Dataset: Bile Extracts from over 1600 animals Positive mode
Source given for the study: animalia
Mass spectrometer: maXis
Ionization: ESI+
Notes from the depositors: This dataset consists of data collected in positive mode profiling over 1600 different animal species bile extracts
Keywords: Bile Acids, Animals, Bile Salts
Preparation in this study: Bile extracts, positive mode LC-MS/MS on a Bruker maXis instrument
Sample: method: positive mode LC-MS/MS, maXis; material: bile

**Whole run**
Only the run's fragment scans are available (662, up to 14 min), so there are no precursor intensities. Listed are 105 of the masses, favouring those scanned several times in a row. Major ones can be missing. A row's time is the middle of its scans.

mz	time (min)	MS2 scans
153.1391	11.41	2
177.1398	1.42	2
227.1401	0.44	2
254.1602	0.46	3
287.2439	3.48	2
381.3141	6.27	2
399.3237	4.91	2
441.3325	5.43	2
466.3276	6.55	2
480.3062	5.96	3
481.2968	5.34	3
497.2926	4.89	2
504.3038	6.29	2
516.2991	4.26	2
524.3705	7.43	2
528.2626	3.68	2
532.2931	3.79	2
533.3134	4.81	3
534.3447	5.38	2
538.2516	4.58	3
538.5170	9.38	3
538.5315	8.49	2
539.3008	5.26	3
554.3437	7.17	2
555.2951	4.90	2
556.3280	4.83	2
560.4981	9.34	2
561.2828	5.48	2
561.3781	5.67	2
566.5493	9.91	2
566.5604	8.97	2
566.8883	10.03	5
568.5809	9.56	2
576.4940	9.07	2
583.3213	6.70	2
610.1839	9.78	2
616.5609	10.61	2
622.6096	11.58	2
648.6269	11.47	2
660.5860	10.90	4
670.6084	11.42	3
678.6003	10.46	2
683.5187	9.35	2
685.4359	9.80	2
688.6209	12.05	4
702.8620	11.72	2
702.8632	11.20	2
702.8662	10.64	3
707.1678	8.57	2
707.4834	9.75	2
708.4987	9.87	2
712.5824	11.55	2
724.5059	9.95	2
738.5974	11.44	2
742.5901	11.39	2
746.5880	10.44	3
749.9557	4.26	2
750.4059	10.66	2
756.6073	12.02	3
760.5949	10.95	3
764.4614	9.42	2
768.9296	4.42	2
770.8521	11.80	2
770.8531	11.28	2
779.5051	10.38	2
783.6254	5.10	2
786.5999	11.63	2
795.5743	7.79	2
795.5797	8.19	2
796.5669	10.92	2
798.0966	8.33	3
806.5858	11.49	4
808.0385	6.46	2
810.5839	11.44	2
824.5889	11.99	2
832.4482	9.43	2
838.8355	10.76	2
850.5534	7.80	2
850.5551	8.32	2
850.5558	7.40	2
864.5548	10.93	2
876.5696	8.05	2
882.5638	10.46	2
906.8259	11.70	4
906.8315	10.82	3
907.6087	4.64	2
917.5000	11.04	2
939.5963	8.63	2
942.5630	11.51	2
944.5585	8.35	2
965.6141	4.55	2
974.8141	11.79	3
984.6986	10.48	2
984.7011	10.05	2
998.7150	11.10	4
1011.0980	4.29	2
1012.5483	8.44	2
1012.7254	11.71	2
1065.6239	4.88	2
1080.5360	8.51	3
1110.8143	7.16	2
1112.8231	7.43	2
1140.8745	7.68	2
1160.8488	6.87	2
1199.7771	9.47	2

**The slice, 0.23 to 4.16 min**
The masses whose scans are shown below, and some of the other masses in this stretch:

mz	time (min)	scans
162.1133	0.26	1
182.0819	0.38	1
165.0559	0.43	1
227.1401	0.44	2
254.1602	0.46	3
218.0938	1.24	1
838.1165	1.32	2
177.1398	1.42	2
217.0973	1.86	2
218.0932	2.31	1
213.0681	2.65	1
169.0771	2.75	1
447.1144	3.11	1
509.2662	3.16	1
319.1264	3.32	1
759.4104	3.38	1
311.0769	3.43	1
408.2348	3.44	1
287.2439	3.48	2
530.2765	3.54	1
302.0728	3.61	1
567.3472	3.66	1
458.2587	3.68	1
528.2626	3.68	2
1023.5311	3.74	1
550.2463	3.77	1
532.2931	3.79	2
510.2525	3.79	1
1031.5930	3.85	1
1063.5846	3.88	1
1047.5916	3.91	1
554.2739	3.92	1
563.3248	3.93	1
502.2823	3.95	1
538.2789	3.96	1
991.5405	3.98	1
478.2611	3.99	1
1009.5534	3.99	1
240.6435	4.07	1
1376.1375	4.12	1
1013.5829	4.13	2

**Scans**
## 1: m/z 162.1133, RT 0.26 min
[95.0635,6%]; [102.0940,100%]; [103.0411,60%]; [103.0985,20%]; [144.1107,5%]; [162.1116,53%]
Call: Tentative composition C7H16NO3+. This scan alone may not settle the call. Some main peaks are unassigned, so the spectrum may be mixed.

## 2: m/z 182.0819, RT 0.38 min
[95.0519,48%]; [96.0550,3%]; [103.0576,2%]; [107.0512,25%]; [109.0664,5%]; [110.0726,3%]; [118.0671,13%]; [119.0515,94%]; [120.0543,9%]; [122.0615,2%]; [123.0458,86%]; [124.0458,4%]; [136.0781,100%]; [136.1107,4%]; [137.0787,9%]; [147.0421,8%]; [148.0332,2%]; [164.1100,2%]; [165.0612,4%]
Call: Tentative composition C9H12NO3+. This scan alone may not settle the call. Some main peaks are unassigned, so the spectrum may be mixed.

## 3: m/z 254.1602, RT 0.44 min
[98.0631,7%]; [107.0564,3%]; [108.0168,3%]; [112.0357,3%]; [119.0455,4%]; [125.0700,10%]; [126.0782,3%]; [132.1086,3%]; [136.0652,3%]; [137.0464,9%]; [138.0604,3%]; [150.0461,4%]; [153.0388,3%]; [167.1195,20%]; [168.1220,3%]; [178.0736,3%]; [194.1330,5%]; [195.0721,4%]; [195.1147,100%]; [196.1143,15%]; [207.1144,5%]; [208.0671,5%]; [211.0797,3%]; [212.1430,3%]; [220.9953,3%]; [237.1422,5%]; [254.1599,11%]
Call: Tentative composition C11H20N5O2+. This scan alone may not settle the call.

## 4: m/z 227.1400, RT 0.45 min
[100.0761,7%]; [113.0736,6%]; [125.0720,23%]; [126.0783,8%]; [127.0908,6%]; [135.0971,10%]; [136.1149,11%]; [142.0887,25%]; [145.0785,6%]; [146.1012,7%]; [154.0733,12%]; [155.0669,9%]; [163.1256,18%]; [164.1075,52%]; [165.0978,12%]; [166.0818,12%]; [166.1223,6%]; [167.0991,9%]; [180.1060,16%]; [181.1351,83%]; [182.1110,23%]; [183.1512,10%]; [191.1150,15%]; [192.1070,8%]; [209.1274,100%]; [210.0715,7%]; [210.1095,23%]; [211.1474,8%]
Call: Tentative composition C11H19N2O3+. This scan alone may not settle the call.

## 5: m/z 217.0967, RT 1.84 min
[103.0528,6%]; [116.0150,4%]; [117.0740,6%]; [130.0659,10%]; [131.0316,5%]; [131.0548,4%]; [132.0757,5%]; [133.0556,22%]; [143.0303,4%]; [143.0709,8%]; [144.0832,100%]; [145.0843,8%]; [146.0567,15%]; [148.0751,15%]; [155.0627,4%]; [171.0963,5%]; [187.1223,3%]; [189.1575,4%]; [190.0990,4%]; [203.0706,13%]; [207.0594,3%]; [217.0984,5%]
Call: Likely formula C12H12N2O2 ([M+H]+, ion C12H13N2O2+). Some main peaks are unassigned, so the spectrum may be mixed.

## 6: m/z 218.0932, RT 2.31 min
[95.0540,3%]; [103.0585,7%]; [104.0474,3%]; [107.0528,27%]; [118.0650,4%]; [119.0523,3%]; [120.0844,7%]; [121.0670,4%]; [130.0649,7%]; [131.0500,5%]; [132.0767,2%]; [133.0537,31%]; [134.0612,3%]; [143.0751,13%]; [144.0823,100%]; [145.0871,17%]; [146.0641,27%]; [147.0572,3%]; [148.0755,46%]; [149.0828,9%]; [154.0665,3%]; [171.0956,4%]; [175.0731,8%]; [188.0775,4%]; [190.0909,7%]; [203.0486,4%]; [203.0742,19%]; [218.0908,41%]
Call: Tentative composition C11H12N3O2+. This scan alone may not settle the call.

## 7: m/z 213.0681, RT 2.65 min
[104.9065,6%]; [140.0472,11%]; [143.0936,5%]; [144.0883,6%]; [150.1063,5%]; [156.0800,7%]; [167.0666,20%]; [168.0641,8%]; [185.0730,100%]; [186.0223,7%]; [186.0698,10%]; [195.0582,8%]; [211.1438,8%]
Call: Precursor loses CO to 185.0730. Ranked ion formulas (unconfirmed): C9H13N2O2S+ 0.52. Top candidate: [M+H]+ of C9H12N2O2S. Under C9H13N2O2S+: assigned product ions: 195.0582 C9H11N2OS+, 185.0730 C8H13N2OS+.

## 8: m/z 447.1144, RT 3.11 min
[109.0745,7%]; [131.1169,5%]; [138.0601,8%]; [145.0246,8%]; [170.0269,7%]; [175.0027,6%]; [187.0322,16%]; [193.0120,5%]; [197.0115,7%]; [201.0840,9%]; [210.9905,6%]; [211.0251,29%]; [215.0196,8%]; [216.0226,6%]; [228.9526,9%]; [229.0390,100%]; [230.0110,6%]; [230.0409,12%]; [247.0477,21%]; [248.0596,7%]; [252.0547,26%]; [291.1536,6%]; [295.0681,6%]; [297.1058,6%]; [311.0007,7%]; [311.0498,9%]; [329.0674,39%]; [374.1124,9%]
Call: Ranked ion formulas (unconfirmed): C17H24N2O10P+ 0.15.

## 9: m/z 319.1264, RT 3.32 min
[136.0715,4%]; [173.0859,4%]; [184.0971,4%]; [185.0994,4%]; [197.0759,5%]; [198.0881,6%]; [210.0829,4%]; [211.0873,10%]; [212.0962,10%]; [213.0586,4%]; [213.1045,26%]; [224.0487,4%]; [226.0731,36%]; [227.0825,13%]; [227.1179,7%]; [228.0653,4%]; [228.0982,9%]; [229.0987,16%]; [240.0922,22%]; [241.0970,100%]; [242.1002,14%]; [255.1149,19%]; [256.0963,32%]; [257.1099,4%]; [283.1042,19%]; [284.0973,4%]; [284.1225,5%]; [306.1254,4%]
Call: Likely formula C16H18N2O5 ([M+H]+, ion C16H19N2O5+). (p = 0.90).
Peak formulas, by exact mass: 211.0873 C13H11N2O+; 226.0731 C13H10N2O2+•; 227.0825 C13H11N2O2+; 227.1179 C14H15N2O+; 229.0987 C13H13N2O2+; 241.0970 C14H13N2O2+; 256.0963 C15H14NO3+
Possible structures for C16H18N2O5 [M+H]+ (probability): 0.09 C=CC1=C(C)C(O)(C=C2NC(=O)C(CCC(=O)O)=C2C)NC1=O; 0.08 C=CC1=C(C)C(=O)NC1(O)C=C1NC(=O)C(CCC(=O)O)=C1C; 0.05 C=CC1=C(C)C(=O)NC1=CC1(O)NC(=O)C(CCC(=O)O)=C1C; 0.78 something else

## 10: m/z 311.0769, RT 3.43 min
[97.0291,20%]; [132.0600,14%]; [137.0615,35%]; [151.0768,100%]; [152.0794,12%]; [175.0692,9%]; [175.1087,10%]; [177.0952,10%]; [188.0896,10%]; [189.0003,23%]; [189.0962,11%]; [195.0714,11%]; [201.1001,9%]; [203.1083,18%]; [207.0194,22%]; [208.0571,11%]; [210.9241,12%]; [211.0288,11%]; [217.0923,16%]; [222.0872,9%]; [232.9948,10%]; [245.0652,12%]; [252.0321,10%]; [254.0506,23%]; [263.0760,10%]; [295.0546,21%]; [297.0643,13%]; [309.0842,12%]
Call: Precursor loses CH4S to 263.0760. Small ions: 97.0291 C5H5O2+.

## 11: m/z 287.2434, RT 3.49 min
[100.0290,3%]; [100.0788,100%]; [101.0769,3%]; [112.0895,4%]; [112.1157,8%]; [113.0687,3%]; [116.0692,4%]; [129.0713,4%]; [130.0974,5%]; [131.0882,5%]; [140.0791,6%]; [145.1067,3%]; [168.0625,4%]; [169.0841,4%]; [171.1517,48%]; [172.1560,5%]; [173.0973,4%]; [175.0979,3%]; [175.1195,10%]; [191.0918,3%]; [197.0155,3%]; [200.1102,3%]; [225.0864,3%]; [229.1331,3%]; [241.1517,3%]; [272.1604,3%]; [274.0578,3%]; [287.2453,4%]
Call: Tentative composition C14H31N4O2+. Some main peaks are unassigned, so the spectrum may be mixed.

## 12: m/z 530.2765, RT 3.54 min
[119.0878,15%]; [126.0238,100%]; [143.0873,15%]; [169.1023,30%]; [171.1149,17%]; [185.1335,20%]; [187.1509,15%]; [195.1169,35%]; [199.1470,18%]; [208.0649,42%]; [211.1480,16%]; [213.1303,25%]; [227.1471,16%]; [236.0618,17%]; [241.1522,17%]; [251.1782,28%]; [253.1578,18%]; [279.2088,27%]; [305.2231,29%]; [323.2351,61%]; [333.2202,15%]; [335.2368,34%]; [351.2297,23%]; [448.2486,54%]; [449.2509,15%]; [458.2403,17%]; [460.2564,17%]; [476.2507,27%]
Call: Likely formula C26H43NO8S ([M+H]+, ion C26H44NO8S+). (p = 0.92). Class: Steroids and steroid derivatives.
Peak formulas, by exact mass: 119.0878 C6H15S+; 169.1023 C13H13+; 185.1335 C14H17+; 187.1509 C11H23S+; 195.1169 C15H15+; 199.1470 C15H19+; 208.0649 C7H14NO4S+; 211.1480 C16H19+; 213.1303 C12H21OS+; 227.1471 C13H23OS+; 251.1782 C19H23+; 253.1578 C18H21O+; 279.2088 C21H27+; 323.2351 C23H31O+; 333.2202 C24H29O+; 335.2368 C24H31O+; 351.2297 C24H31O2+
Possible structures for C26H43NO8S [M+H]+ (probability): 0.10 CC(C=CC(=O)NCCS(=O)(=O)O)C1CCC2C3C(O)C(O)C4CC(O)CCC4(C)C3CC(O)C12C; 0.05 CC(CCC(=O)NCCS(=O)(=O)O)C1CCC2C3C(O)CC4CC(O)CCC4(C)C3CCC12C(=O)O (in silico); 0.85 something else

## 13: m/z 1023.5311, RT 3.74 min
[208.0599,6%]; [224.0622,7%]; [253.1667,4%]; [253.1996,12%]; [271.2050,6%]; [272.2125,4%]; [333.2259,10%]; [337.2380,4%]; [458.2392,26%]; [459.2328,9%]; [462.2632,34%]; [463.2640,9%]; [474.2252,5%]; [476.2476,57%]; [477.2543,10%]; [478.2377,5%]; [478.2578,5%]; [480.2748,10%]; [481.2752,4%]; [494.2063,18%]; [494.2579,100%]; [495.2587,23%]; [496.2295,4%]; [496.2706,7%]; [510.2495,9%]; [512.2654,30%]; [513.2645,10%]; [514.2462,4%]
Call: Tentative composition C52H83N2O14S2+. Another ion of the same compound would help confirm this. (p = 0.79).
Peak formulas, by exact mass: 208.0599 C10H10NO4+; 253.1996 C16H29S+; 271.2050 C19H27O+; 462.2632 C29H36NO4+

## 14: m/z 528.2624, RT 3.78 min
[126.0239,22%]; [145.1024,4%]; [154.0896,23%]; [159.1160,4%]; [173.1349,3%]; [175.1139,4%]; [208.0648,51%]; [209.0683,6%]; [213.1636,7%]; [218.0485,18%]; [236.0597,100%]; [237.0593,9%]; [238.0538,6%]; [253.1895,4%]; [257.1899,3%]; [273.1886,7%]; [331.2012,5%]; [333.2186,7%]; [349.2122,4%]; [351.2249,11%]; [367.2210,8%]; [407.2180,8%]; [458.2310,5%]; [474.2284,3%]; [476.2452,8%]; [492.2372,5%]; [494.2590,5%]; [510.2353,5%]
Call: Likely formula C26H41NO8S ([M+H]+, ion C26H42NO8S+). (p = 0.81). Class: Steroids and steroid derivatives. This scan alone may not settle the call.
Peak formulas, by exact mass: 159.1160 C12H15+; 175.1139 C9H19OS+; 208.0648 C7H14NO4S+; 213.1636 C16H21+; 218.0485 C8H12NO4S+; 236.0597 C8H14NO5S+; 238.0538 C11H12NO3S+; 273.1886 C15H29O2S+; 333.2186 C24H29O+
Possible structures (probability): 0.10 CC(CCC(=O)NCCS(=O)(=O)O)C1CCC2C3C(O)CC4CC(O)CCC4(C)C3C(=O)C(=O)C12C as [M+H]+ (in silico); 0.04 CC(CCC(=O)OCCS(=O)(=O)O)C1CCC2C3C(=O)CC4CC(=O)CCC4(C)C3CC(=O)C12C as [M+NH4]+; 0.86 something else

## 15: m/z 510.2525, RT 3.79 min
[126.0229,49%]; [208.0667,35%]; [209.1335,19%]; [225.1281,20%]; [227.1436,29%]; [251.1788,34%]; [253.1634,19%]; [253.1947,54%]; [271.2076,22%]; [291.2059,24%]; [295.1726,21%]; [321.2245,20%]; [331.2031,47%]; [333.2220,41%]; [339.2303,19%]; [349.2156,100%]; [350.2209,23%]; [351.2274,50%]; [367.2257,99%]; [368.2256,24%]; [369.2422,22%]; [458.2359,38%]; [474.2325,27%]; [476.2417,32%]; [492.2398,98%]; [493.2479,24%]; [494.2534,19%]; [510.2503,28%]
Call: Precursor loses 2 H2O to 474.2325. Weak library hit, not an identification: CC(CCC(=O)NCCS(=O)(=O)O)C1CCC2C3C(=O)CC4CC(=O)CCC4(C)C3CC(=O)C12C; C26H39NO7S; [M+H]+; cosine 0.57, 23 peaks. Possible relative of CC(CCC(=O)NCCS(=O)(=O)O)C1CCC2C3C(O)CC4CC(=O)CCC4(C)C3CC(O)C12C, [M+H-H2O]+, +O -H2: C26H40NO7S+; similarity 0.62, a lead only.

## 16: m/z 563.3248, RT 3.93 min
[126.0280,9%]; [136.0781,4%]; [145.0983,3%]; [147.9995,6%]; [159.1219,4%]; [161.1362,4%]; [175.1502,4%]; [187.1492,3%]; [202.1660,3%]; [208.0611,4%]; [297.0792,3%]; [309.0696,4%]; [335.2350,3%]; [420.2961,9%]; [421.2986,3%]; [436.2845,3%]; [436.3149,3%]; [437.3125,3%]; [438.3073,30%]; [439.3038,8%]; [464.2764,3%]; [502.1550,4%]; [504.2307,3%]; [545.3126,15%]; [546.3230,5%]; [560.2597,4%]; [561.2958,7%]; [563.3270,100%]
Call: Ranked ion formulas (unconfirmed): C29H47N4O5S+ 0.15.

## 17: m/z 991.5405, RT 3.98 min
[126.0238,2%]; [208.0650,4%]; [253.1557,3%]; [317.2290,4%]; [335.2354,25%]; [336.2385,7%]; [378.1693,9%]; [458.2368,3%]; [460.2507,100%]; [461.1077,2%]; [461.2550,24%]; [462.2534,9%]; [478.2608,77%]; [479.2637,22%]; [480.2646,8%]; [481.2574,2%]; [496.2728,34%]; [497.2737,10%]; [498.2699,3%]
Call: Tentative composition C52H83N2O12S2+. Another ion of the same compound would help confirm this. (p = 0.75).
Peak formulas, by exact mass: 208.0650 C7H14NO4S+; 317.2290 C21H33S+; 378.1693 C23H24NO4+

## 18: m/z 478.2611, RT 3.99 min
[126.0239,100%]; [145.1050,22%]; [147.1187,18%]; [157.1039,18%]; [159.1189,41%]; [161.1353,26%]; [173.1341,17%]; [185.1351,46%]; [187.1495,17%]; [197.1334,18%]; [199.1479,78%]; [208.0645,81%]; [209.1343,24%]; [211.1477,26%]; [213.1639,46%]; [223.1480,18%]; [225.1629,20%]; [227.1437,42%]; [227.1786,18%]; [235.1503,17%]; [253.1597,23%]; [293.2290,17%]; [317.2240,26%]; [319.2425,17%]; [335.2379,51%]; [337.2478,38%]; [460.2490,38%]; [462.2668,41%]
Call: Composition C26H40NO5S+; not identified further. (p = 1.00). Class: Steroids and steroid derivatives.
Peak formulas, by exact mass: 145.1050 C8H17S+; 157.1039 C9H17S+; 161.1353 C9H21S+; 185.1351 C11H21S+; 187.1495 C14H19+; 197.1334 C15H17+; 199.1479 C15H19+; 208.0645 C7H14NO4S+; 209.1343 C13H21S+; 211.1477 C16H19+; 213.1639 C16H21+; 223.1480 C17H19+; 225.1629 C17H21+; 227.1437 C16H19O+; 227.1786 C17H23+; 235.1503 C15H23S+; 253.1597 C18H21O+; 293.2290 C19H33S+; 317.2240 C24H29+; 319.2425 C24H31+; 460.2490 C26H38NO4S+

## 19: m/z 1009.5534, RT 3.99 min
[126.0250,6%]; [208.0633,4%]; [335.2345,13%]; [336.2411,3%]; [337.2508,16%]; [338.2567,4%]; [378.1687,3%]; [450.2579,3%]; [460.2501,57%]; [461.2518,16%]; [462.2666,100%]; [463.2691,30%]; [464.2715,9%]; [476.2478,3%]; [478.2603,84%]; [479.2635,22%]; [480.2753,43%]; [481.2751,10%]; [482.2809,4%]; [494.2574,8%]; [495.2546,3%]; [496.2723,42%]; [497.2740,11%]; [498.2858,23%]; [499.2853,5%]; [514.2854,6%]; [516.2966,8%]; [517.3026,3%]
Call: Tentative composition C52H85N2O13S2+. Another ion of the same compound would help confirm this. (p = 0.59)

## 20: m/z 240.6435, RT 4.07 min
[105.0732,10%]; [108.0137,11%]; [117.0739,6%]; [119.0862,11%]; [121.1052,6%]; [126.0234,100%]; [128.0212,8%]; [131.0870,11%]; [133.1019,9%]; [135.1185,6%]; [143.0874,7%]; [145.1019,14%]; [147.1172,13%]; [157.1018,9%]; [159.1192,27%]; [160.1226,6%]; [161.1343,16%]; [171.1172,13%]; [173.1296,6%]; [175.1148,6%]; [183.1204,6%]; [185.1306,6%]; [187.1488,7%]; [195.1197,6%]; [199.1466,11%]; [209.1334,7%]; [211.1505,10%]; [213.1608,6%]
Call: Unknown.

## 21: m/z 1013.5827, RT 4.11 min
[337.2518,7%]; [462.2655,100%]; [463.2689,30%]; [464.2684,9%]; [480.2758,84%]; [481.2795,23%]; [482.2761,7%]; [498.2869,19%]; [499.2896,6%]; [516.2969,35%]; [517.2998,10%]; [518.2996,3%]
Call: Tentative composition C52H89N2O13S2+. Another ion of the same compound would help confirm this. (p = 0.70)

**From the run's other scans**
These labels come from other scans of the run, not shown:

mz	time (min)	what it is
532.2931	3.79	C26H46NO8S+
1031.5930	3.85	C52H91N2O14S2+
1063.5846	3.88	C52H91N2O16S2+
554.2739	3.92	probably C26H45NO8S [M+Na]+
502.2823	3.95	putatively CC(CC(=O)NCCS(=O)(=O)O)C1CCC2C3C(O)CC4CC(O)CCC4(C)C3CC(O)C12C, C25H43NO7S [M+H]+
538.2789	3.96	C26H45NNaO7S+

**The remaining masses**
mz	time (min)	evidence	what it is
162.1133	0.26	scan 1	tentatively C7H16NO3+ (the spectrum may be mixed)
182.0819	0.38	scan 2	tentatively C9H12NO3+ (the spectrum may be mixed)
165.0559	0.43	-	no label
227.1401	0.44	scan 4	tentatively C11H19N2O3+
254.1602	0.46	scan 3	tentatively C11H20N5O2+
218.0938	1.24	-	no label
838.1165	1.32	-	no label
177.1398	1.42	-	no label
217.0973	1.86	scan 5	probably C12H12N2O2 [M+H]+ (the spectrum may be mixed)
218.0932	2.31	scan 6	tentatively C11H12N3O2+
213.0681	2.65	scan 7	no label
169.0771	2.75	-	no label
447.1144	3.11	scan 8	no label
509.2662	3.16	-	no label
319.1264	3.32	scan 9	probably C16H18N2O5 [M+H]+
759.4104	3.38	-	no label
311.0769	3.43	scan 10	no label
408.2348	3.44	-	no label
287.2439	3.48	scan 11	tentatively C14H31N4O2+ (the spectrum may be mixed)
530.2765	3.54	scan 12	probably C26H43NO8S [M+H]+
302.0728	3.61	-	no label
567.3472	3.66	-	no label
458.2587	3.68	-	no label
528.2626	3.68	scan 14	probably C26H41NO8S [M+H]+
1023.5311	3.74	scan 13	tentatively C52H83N2O14S2+
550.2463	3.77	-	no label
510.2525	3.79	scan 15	no label
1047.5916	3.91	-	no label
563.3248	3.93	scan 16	no label
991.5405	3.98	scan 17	tentatively C52H83N2O12S2+
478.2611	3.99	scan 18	C26H40NO5S+
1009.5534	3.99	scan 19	tentatively C52H85N2O13S2+
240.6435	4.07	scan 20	no label
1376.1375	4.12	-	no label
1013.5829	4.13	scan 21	tentatively C52H89N2O13S2+